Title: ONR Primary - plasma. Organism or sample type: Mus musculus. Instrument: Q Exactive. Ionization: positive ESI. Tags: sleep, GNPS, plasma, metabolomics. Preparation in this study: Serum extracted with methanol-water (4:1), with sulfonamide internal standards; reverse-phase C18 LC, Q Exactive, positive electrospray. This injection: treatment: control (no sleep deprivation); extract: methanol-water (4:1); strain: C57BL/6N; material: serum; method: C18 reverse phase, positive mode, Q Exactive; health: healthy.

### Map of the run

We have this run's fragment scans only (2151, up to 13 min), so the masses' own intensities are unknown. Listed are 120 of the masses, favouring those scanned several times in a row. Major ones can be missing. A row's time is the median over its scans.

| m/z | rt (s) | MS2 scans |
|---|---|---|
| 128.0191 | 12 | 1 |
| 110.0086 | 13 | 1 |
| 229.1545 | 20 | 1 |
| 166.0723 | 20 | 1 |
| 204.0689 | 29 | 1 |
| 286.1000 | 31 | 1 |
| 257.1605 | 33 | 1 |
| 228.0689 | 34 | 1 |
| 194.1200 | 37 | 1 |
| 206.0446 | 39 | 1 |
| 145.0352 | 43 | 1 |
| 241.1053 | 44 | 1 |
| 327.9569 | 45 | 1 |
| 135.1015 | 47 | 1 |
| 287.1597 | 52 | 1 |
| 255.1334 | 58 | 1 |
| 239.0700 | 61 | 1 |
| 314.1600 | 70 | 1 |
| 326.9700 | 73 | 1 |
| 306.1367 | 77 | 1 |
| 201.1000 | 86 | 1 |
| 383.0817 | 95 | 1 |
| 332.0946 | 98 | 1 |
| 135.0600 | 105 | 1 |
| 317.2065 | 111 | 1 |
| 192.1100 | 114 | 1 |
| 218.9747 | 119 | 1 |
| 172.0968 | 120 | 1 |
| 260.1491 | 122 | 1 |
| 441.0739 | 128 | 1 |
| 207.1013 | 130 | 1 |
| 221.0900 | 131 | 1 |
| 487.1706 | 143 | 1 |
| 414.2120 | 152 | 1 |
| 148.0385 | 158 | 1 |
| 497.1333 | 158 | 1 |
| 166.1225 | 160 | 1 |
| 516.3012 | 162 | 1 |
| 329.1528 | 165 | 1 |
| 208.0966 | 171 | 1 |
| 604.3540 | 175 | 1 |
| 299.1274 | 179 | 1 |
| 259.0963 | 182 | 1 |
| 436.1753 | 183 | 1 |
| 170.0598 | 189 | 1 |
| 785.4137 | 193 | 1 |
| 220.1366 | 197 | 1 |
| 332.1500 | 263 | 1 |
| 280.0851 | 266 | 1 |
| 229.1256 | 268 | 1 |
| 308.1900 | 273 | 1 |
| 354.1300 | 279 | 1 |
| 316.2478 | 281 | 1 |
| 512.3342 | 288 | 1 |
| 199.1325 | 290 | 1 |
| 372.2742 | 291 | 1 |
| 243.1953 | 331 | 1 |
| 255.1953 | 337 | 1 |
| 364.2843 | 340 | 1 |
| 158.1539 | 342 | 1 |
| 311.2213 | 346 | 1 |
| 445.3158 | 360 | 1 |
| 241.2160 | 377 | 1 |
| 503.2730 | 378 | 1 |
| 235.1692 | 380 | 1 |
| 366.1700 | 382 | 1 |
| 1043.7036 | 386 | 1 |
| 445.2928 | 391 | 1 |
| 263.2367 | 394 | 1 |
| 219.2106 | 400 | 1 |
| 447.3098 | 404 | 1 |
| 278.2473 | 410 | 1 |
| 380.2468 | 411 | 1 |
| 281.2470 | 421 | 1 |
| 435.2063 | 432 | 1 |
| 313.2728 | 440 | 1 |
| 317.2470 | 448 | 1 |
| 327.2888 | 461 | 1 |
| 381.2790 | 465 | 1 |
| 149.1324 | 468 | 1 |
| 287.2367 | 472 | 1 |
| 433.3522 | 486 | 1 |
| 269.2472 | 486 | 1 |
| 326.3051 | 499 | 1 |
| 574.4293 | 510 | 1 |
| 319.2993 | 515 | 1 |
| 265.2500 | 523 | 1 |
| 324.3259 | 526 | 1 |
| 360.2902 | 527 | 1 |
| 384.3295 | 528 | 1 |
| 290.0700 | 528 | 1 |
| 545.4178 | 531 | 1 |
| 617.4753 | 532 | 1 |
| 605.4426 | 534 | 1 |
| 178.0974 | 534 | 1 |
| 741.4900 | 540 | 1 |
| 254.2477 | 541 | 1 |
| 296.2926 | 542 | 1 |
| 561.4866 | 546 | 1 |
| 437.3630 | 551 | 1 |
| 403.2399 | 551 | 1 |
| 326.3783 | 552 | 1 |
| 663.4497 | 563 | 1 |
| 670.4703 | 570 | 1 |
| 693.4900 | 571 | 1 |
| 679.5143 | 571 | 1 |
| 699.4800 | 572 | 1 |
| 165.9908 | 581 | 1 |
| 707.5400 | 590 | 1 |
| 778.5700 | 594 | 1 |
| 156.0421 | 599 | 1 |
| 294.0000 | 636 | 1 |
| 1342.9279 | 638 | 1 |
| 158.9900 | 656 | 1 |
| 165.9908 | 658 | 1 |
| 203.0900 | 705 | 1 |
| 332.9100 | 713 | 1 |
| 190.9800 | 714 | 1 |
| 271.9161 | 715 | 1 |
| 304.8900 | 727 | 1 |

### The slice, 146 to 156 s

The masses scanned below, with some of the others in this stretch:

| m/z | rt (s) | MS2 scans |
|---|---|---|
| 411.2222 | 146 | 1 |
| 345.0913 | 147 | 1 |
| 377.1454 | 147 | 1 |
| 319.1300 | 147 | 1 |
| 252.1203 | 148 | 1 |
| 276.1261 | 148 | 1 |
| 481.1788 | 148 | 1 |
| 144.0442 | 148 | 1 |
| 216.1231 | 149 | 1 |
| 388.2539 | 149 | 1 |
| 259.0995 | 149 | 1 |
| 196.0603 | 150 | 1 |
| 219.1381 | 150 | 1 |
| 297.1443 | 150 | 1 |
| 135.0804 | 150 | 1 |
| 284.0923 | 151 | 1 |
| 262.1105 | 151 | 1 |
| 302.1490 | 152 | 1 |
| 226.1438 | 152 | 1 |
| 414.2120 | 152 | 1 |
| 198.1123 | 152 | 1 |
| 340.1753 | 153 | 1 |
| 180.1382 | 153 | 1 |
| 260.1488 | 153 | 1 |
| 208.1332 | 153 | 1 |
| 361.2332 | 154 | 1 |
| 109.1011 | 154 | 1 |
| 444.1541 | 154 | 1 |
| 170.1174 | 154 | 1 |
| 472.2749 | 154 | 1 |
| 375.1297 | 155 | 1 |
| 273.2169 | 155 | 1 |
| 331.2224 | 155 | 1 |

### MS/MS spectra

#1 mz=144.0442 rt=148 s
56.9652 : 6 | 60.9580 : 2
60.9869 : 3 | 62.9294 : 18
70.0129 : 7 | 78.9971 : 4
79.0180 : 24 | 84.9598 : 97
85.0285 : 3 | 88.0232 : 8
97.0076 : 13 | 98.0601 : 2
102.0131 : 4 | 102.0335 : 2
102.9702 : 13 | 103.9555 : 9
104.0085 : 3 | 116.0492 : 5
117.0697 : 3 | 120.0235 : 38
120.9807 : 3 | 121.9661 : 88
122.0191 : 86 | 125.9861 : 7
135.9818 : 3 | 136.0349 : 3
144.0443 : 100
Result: Best ion formula, uncertain: C9H6NO+. The call may need more than this one scan. Some main peaks are unassigned, so the spectrum may be mixed.

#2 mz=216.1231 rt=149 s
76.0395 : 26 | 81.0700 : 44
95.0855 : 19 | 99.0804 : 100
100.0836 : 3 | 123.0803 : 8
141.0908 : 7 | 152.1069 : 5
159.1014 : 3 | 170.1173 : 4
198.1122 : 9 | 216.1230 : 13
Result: The ion is C10H18NO4+.
Annotated peaks: 216.1230 precursor | 198.1122 C10H16NO3+ (loss of H2O) | 152.1069 C9H14NO+ (loss of CH2O2 + H2O) | 141.0908 C8H13O2+ (loss of C2H5NO2) | 123.0803 C8H11O+ (loss of C2H7NO3) | 99.0804 C6H11O+ | 95.0855 C7H11+ | 81.0700 C6H9+ | 76.0395 C2H6NO2+
Candidates for C10H17NO4 [M+H]+, with the chance of each: CC1CCCC(CC(=O)NCC(=O)O)O1 (in silico) (0.09) | 2-[(2,4,5-trimethyloxolane-3-carbonyl)amino]acetic acid, CC1OC(C)C(C(=O)NCC(=O)O)C1C (0.03) | not listed (0.88)

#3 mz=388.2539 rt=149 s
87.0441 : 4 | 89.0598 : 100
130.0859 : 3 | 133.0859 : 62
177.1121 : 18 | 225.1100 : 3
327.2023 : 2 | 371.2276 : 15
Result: [M+NH4]+ of C16H34O9: Octaethylene glycol, OCCOCCOCCOCCOCCOCCOCCOCCO.
Annotated peaks: 371.2276 C16H35O9+ (loss of NH3) | 177.1121 C8H17O4+ | 133.0859 C6H13O3+ | 89.0598 C4H9O2+ | 87.0441 C4H7O2+
Candidates for C16H34O9 [M+NH4]+, with the chance of each: Octaethylene glycol, OCCOCCOCCOCCOCCOCCOCCOCCO (0.90) | not listed (0.10)

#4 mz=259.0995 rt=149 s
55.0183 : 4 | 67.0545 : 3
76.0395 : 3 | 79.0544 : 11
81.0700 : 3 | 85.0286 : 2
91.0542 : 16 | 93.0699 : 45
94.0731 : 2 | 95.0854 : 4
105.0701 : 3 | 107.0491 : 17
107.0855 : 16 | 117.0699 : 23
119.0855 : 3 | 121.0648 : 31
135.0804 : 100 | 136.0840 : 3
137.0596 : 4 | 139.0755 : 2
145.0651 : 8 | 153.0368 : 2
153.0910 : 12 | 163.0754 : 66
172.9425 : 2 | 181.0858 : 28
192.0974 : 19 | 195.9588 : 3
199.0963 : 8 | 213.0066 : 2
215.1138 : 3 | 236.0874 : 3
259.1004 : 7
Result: Best ion formula, uncertain: C12H19O4S+.
Annotated peaks: 259.1004 precursor | 199.0963 C10H15O4+ (loss of C2H4S) | 181.0858 C10H13O3+ (loss of C2H6OS) | 163.0754 C10H11O2+ | 153.0910 C9H13O2+ | 145.0651 C10H9O+ | 137.0596 C8H9O2+ | 135.0804 C9H11O+ | 121.0648 C8H9O+ | 117.0699 C9H9+ | 107.0855 C8H11+ | 107.0491 C7H7O+ | 93.0699 C7H9+ | 91.0542 C7H7+ | 79.0544 C6H7+

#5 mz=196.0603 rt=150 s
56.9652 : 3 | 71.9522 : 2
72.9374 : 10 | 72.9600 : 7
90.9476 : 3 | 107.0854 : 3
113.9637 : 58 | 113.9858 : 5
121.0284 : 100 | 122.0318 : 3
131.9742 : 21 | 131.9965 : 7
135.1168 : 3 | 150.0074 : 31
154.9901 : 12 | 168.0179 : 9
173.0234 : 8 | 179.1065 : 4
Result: The ion is C9H10NO4+. Some main peaks are unassigned, so the spectrum may be mixed.

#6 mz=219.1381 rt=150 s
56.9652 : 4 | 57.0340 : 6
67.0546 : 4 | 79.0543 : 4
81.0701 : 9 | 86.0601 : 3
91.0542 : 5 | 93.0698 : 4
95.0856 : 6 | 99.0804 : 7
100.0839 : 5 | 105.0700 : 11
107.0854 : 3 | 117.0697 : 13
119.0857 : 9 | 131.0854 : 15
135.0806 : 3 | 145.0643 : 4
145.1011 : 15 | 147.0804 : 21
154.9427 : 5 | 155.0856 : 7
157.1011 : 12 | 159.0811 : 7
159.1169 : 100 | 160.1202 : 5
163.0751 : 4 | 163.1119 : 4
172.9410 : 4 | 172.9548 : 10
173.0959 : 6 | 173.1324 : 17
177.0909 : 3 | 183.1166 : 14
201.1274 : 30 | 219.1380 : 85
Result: The ion is C14H19O2+.
Annotated peaks: 219.1380 precursor | 201.1274 C14H17O+ (loss of H2O) | 183.1166 C14H15+ (loss of 2 H2O) | 173.1324 C13H17+ (loss of CH2O2) | 173.0959 C12H13O+ (loss of C2H6O) | 159.1169 C12H15+ (loss of C2H4O2) | 159.0811 C11H11O+ (loss of C3H8O) | 157.1011 C12H13+ (loss of C2H6O2) | 155.0856 C12H11+ | 147.0804 C10H11O+ (loss of C4H8O) | 145.1011 C11H13+ (loss of C3H6O2) | 131.0854 C10H11+ (loss of C4H8O2) | 119.0857 C9H11+ | 117.0697 C9H9+ | 105.0700 C8H9+ | 99.0804 C6H11O+ | 95.0856 C7H11+ | 93.0698 C7H9+ | 91.0542 C7H7+ | 81.0701 C6H9+ | 57.0340 C3H5O+

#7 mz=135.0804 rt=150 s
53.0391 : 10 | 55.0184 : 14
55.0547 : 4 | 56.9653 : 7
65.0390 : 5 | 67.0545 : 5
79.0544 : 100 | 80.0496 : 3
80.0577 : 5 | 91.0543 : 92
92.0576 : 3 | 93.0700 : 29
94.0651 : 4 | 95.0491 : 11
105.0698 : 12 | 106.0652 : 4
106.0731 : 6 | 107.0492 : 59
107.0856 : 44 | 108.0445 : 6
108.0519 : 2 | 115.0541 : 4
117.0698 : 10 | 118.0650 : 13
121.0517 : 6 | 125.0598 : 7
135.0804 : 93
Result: The ion is C9H11O+.
Annotated peaks: 135.0804 precursor | 117.0698 C9H9+ (loss of H2O) | 107.0856 C8H11+ (loss of CO) | 107.0492 C7H7O+ (loss of C2H4) | 105.0698 C8H9+ (loss of CH2O) | 95.0491 C6H7O+ (loss of C3H4) | 93.0700 C7H9+ (loss of C2H2O) | 91.0543 C7H7+ (loss of C2H4O) | 79.0544 C6H7+ (loss of C3H4O) | 67.0545 C5H7+ (loss of C4H4O) | 65.0390 C5H5+ (loss of C4H6O) | 55.0184 C3H3O+ (loss of C6H8) | 53.0391 C4H5+ (loss of C5H6O)

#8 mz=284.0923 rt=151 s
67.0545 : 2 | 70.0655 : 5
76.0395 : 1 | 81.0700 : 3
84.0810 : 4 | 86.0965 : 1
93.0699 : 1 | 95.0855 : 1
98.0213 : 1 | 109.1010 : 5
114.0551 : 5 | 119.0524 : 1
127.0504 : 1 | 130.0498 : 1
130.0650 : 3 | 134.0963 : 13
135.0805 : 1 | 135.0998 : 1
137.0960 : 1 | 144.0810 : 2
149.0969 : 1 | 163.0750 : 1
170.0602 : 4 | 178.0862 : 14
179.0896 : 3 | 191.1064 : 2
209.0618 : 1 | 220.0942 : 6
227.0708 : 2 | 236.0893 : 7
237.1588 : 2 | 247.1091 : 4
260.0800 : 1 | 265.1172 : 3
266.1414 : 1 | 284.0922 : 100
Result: C11H19NNaO4S+; most likely C11H19NO4S as [M+Na]+. No structure assigned. Another ion of the same compound would help confirm this.
Annotated peaks: 284.0922 precursor | 236.0893 C10H15NNaO4+ (loss of CH4S) | 227.0708 C9H16NaO3S+ (loss of C2H3NO) | 220.0942 C10H15NNaO3+ (loss of CH4OS) | 178.0862 C10H12NO2+ | 170.0602 C6H13NNaOS+ | 163.0750 C10H11O2+ | 149.0969 C10H13O+ | 144.0810 C10H10N+ | 137.0960 C9H13O+ | 135.0805 C9H11O+ | 134.0963 C9H12N+ | 130.0650 C9H8N+ | 130.0498 C5H8NO3+ | 119.0524 C5H11OS+ | 114.0551 C5H8NO2+ | 109.1010 C8H13+ | 98.0213 C2H5NNaO2+ | 95.0855 C7H11+ | 93.0699 C7H9+ | 86.0965 C5H12N+ | 84.0810 C5H10N+ | 81.0700 C6H9+ | 76.0395 C2H6NO2+ | 70.0655 C4H8N+ | 67.0545 C5H7+

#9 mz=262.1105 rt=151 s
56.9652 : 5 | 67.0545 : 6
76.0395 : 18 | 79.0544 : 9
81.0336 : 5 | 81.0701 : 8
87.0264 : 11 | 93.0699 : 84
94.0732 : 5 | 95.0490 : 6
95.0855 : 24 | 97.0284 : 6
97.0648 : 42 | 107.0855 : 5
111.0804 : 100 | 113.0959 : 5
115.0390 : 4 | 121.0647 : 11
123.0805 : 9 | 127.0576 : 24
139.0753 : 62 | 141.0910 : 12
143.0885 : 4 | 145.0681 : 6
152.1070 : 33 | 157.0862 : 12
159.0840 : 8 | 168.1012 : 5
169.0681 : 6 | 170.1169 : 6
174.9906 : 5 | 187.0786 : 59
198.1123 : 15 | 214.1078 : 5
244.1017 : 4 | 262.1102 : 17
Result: Appears at about the same time as scan 8, and the two masses fit one molecule, C11H19NO4S, as [M+Na]+ there and [M+H]+ here. That would make the ion C11H20NO4S+.
Annotated peaks: 262.1102 precursor | 214.1078 C10H16NO4+ (loss of CH4S) | 198.1123 C10H16NO3+ (loss of CH4OS) | 187.0786 C9H15O2S+ (loss of C2H5NO2) | 170.1169 C9H16NO2+ (loss of C2H4O2S) | 169.0681 C9H13OS+ (loss of C2H7NO3) | 168.1012 C9H14NO2+ (loss of C2H6O2S) | 159.0840 C8H15OS+ | 157.0862 C8H13O3+ | 152.1070 C9H14NO+ | 145.0681 C7H13OS+ | 143.0885 C8H15S+ | 141.0910 C8H13O2+ | 139.0753 C8H11O2+ | 127.0576 C7H11S+ | 123.0805 C8H11O+ | 121.0647 C8H9O+ | 115.0390 C5H7O3+ | 113.0959 C7H13O+ | 111.0804 C7H11O+ | 107.0855 C8H11+ | 97.0648 C6H9O+ | 97.0284 C5H5O2+ | 95.0855 C7H11+ | 95.0490 C6H7O+ | 93.0699 C7H9+ | 87.0264 C4H7S+ | 81.0701 C6H9+ | 81.0336 C5H5O+ | 79.0544 C6H7+ | 76.0395 C2H6NO2+ | 67.0545 C5H7+

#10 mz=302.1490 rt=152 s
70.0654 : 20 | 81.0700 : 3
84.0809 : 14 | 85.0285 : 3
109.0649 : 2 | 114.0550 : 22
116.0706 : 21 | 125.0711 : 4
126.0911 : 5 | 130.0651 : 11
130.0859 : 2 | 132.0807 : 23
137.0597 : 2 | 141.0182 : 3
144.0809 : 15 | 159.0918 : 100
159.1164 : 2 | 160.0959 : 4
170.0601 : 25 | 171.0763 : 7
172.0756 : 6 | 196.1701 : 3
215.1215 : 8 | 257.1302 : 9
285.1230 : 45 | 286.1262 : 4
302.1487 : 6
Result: Level 3: C16H19N3O3 | [M+H]+ | trp-pro or isomer | [nH]1cc(CC(N)C(=O)N2CCCC2C(=O)O)c2ccccc12.
Annotated peaks: 302.1487 precursor | 285.1230 C16H17N2O3+ (loss of NH3) | 170.0601 C11H8NO+ | 159.0918 C10H11N2+ | 144.0809 C10H10N+ | 132.0807 C9H10N+

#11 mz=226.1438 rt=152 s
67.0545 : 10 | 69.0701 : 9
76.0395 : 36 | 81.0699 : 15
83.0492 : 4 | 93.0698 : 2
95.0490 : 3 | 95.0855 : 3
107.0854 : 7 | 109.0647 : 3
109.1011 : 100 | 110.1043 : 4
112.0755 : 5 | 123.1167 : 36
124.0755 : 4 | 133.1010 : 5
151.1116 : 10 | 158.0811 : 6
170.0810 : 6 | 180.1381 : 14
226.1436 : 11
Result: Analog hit: *N=CC(=O)O with * = one 8:1 acyl chain | [M+H]+ | delta +28.0313 | +C2H4. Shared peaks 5, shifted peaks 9. That gives C12H19NO3 ([M+H]+). The formula is firmer than the structure.
Annotated peaks: 226.1436 precursor | 180.1381 C11H18NO+ (loss of CH2O2) | 151.1116 C10H15O+ (loss of C2H5NO2) | 133.1010 C10H13+ (loss of C2H7NO3) | 123.1167 C9H15+ | 109.1011 C8H13+ | 109.0647 C7H9O+ | 107.0854 C8H11+ | 95.0855 C7H11+ | 95.0490 C6H7O+ | 93.0698 C7H9+ | 83.0492 C5H7O+ | 81.0699 C6H9+ | 76.0395 C2H6NO2+ | 67.0545 C5H7+

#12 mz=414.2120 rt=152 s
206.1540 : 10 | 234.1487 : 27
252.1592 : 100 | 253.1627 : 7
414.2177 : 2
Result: Best ion formula, uncertain: C20H32NO8+.
Annotated peaks: 252.1592 C14H22NO3+ | 234.1487 C14H20NO2+ | 206.1540 C13H20NO+

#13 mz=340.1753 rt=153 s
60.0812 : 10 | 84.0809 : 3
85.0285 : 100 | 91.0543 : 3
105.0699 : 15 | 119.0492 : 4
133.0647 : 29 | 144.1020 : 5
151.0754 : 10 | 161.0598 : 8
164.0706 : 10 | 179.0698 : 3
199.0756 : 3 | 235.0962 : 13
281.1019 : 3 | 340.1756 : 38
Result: A weak lead: CAR 10:4;O2, C17H25NO6, [M+H]+.
Annotated peaks: 340.1756 precursor | 235.0962 C13H15O4+ | 164.0706 C9H10NO2+ | 161.0598 C10H9O2+ | 151.0754 C9H11O2+ | 144.1020 C7H14NO2+ | 133.0647 C9H9O+ | 105.0699 C8H9+ | 85.0285 C4H5O2+ | 60.0812 C3H10N+

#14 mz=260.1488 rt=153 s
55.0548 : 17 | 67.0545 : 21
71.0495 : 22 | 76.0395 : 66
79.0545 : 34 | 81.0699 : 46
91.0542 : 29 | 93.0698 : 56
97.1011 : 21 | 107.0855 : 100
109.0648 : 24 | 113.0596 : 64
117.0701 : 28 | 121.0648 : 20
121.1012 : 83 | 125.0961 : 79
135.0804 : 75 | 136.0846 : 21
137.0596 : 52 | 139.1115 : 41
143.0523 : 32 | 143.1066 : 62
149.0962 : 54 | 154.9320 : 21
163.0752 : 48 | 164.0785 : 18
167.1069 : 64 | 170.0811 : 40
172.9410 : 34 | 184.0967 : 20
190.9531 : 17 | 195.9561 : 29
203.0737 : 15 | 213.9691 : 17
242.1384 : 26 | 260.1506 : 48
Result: C12H22NO5+; most likely C12H21NO5 as [M+H]+. No structure assigned.
Annotated peaks: 260.1506 precursor | 242.1384 C12H20NO4+ (loss of H2O) | 184.0967 C9H14NO3+ (loss of C3H8O2) | 170.0811 C8H12NO3+ (loss of C4H10O2) | 167.1069 C10H15O2+ (loss of C2H7NO3) | 163.0752 C10H11O2+ | 149.0962 C10H13O+ | 143.1066 C8H15O2+ | 139.1115 C9H15O+ | 137.0596 C8H9O2+ | 135.0804 C9H11O+ | 125.0961 C8H13O+ | 121.1012 C9H13+ | 121.0648 C8H9O+ | 117.0701 C9H9+ | 113.0596 C6H9O2+ | 109.0648 C7H9O+ | 107.0855 C8H11+ | 97.1011 C7H13+ | 93.0698 C7H9+ | 91.0542 C7H7+ | 81.0699 C6H9+ | 79.0545 C6H7+ | 76.0395 C2H6NO2+ | 71.0495 C4H7O+ | 67.0545 C5H7+ | 55.0548 C4H7+

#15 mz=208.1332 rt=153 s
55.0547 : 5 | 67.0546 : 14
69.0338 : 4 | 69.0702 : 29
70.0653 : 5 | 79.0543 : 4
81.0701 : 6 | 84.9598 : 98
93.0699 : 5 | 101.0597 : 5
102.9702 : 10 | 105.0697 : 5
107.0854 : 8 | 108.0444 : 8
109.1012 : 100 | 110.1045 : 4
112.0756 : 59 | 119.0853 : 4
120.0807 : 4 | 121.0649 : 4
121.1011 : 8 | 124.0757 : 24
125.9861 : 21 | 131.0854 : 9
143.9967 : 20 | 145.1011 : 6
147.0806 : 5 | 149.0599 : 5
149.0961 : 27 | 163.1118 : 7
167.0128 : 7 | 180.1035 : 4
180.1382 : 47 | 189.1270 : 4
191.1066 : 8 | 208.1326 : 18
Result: The ion is C12H18NO2+.
Annotated peaks: 208.1326 precursor | 191.1066 C12H15O2+ (loss of NH3) | 180.1382 C11H18NO+ (loss of CO) | 163.1118 C11H15O+ (loss of CH3NO) | 149.0961 C10H13O+ (loss of C2H5NO) | 149.0599 C9H9O2+ (loss of C3H9N) | 147.0806 C10H11O+ (loss of C2H7NO) | 145.1011 C11H13+ (loss of CH5NO2) | 131.0854 C10H11+ (loss of C2H7NO2) | 124.0757 C7H10NO+ (loss of C5H8O) | 121.1011 C9H13+ (loss of C3H5NO2) | 121.0649 C8H9O+ (loss of C4H9NO) | 120.0807 C8H10N+ (loss of C4H8O2) | 119.0853 C9H11+ (loss of C3H7NO2) | 112.0756 C6H10NO+ (loss of C6H8O) | 109.1012 C8H13+ (loss of C4H5NO2) | 108.0444 C6H6NO+ | 107.0854 C8H11+ | 105.0697 C8H9+ | 101.0597 C5H9O2+ | 93.0699 C7H9+ | 81.0701 C6H9+ | 79.0543 C6H7+ | 70.0653 C4H8N+ | 69.0702 C5H9+ | 67.0546 C5H7+ | 55.0547 C4H7+

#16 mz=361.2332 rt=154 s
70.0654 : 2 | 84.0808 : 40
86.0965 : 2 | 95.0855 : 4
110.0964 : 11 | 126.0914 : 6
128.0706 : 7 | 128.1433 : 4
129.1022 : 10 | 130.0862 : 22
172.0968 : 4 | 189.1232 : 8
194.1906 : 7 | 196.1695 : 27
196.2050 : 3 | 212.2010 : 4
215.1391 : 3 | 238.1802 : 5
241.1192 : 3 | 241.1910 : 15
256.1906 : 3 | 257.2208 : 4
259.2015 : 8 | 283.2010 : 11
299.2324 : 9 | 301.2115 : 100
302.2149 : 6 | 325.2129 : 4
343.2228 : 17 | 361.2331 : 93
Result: C17H33N2O6+; most likely C17H32N2O6 as [M+H]+. No structure assigned.
Annotated peaks: 361.2331 precursor | 343.2228 C17H31N2O5+ (loss of H2O) | 325.2129 C17H29N2O4+ (loss of 2 H2O) | 301.2115 C15H29N2O4+ (loss of C2H4O2) | 299.2324 C16H31N2O3+ (loss of CH2O3) | 283.2010 C15H27N2O3+ (loss of C2H6O3) | 259.2015 C13H27N2O3+ | 241.1910 C13H25N2O2+ | 238.1802 C14H24NO2+ | 196.1695 C12H22NO+ | 194.1906 C13H24N+ | 189.1232 C8H17N2O3+ | 130.0862 C6H12NO2+ | 129.1022 C6H13N2O+ | 128.1433 C8H18N+ | 128.0706 C6H10NO2+ | 126.0914 C7H12NO+ | 110.0964 C7H12N+ | 84.0808 C5H10N+
Candidates for C17H32N2O6 [M+H]+, with the chance of each: CCCCCC(O)C(CC(=O)O)NCCCCC(NC(C)=O)C(=O)O (in silico) (0.22) | not listed (0.78)

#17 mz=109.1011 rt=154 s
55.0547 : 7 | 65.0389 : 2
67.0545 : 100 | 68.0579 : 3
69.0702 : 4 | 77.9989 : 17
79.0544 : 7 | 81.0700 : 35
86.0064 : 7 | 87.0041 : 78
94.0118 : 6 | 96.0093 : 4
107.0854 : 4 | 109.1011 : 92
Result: The ion is C8H13+.
Annotated peaks: 109.1011 precursor | 81.0700 C6H9+ (loss of C2H4) | 79.0544 C6H7+ (loss of C2H6) | 69.0702 C5H9+ (loss of C3H4) | 67.0545 C5H7+ (loss of C3H6) | 55.0547 C4H7+ (loss of C4H6)

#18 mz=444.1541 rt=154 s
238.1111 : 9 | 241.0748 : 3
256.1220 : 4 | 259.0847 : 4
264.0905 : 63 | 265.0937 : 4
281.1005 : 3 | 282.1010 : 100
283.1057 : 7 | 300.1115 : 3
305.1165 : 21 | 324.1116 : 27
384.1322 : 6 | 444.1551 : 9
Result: Precursor loses C6H10O5 to 282.1010, C6H12O6 to 264.0905.

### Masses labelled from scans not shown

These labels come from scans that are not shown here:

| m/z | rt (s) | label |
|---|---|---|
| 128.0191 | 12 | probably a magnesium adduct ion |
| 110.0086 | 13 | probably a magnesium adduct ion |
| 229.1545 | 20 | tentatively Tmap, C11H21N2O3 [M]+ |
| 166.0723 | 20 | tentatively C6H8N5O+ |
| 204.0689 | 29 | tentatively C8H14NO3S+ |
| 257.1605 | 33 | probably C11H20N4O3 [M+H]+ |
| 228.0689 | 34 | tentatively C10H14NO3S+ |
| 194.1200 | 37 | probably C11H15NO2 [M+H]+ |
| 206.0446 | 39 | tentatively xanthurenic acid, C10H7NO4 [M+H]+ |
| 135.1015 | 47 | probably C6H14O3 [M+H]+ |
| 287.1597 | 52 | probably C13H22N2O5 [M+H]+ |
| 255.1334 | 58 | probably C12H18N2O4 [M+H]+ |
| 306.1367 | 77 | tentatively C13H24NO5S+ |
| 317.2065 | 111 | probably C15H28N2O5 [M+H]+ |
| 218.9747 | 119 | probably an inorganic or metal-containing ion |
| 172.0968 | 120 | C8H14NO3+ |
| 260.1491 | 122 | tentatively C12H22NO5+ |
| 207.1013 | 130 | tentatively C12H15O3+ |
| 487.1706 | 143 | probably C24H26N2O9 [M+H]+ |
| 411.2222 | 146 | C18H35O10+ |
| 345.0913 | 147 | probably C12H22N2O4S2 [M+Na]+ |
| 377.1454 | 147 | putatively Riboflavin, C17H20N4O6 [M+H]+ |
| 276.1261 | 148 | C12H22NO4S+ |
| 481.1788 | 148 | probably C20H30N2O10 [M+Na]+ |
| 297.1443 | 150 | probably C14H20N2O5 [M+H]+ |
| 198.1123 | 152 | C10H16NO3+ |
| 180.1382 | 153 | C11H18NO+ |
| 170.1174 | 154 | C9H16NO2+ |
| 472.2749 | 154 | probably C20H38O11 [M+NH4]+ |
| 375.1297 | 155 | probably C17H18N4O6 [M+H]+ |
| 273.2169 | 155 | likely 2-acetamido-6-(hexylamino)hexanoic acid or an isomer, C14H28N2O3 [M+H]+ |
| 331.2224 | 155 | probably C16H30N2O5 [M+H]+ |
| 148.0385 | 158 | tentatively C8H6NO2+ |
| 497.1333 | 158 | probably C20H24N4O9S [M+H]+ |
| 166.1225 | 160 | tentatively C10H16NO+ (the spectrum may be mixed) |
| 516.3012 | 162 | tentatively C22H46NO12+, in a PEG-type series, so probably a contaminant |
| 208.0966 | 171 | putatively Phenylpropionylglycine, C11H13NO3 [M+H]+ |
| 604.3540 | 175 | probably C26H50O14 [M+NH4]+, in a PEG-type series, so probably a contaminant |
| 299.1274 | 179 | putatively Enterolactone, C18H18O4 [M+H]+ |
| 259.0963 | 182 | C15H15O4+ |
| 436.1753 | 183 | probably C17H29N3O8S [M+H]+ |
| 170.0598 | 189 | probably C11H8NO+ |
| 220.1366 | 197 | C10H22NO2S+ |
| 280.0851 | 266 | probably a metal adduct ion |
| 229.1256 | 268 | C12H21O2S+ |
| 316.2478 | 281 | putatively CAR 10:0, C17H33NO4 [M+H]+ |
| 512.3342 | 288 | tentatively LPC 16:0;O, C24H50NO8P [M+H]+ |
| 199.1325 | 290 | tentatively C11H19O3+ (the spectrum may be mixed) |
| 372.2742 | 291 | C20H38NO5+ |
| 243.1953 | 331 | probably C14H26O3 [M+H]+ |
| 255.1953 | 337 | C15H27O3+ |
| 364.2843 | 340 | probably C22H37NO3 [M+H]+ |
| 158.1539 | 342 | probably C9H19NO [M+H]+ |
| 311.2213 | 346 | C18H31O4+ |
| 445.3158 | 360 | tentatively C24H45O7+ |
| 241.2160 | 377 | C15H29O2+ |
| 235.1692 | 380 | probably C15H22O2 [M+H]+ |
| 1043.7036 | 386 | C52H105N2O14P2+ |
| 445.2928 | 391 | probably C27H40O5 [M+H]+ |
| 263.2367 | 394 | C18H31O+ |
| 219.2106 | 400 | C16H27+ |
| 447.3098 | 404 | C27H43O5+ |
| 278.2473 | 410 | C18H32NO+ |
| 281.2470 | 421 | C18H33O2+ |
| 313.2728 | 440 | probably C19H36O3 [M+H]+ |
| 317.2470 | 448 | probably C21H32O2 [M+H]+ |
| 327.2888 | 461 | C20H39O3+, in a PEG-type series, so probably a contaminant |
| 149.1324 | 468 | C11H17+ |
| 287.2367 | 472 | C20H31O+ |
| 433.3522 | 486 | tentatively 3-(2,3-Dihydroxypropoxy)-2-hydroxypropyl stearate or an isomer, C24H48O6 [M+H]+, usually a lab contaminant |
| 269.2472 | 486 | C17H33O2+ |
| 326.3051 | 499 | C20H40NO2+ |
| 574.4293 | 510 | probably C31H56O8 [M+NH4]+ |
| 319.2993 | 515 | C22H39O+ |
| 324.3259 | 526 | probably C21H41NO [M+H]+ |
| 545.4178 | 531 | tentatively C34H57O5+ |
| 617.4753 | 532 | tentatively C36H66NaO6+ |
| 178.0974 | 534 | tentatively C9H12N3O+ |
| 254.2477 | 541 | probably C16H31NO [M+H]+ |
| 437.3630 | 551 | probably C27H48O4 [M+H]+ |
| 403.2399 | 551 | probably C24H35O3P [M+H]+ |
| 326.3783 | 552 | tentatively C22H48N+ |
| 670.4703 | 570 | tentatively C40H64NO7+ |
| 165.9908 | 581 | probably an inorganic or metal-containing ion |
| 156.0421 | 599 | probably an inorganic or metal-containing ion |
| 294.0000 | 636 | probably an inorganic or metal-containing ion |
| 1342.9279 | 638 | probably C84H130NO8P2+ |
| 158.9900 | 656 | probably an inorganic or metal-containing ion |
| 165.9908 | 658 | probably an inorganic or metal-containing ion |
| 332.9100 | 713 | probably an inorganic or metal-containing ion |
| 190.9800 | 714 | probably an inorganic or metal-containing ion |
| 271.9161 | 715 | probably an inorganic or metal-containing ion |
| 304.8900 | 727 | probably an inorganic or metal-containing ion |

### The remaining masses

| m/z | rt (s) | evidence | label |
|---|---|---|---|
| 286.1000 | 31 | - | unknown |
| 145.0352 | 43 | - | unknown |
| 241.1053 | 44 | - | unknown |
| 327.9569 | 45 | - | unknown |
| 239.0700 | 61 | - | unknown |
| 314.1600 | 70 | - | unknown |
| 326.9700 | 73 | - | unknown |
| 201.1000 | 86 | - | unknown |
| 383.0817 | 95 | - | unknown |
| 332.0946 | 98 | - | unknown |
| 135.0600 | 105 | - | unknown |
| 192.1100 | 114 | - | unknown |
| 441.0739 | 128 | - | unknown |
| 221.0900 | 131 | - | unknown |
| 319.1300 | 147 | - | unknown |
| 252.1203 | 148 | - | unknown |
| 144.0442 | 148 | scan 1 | tentatively C9H6NO+ (the spectrum may be mixed) |
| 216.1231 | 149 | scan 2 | C10H18NO4+ |
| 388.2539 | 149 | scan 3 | Octaethylene glycol, C16H34O9 [M+NH4]+, usually a lab contaminant |
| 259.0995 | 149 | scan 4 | tentatively C12H19O4S+ |
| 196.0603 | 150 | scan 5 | probably C9H10NO4+ (the spectrum may be mixed) |
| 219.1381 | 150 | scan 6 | C14H19O2+ |
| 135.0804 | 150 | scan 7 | C9H11O+ |
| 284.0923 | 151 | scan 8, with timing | probably [M+Na]+ of the molecule that gives 262.1105 (C11H19NO4S) |
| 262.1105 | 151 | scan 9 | probably C11H19NO4S [M+H]+ |
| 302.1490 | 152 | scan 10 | tentatively trp-pro or an isomer, C16H19N3O3 [M+H]+ |
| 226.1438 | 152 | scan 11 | probably C12H19NO3 [M+H]+ |
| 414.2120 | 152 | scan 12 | tentatively C20H32NO8+ |
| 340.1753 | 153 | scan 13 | tentatively CAR 10:4;O2, C17H25NO6 [M+H]+ |
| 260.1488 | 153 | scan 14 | probably C12H21NO5 [M+H]+ |
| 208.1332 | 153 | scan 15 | C12H18NO2+ |
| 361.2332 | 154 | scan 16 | probably C17H32N2O6 [M+H]+ |
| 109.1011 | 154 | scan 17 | C8H13+ |
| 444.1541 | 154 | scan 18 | unknown |
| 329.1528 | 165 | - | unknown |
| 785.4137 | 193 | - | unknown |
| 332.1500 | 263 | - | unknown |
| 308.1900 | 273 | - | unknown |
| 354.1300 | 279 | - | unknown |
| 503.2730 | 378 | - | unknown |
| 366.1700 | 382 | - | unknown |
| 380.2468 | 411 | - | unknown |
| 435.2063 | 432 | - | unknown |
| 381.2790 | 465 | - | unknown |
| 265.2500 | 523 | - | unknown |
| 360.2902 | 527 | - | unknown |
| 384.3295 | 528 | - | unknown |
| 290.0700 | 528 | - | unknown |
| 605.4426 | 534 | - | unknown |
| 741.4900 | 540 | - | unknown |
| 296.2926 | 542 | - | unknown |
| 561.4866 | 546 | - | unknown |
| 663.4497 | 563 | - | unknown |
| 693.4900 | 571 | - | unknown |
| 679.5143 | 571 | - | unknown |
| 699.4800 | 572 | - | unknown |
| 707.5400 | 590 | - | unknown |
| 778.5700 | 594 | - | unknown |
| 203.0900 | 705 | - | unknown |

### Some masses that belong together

- At 151 s, 2 masses probably come from one molecule, C11H19NO4S: 262.1105 [M+H]+ and 284.0923 [M+Na]+.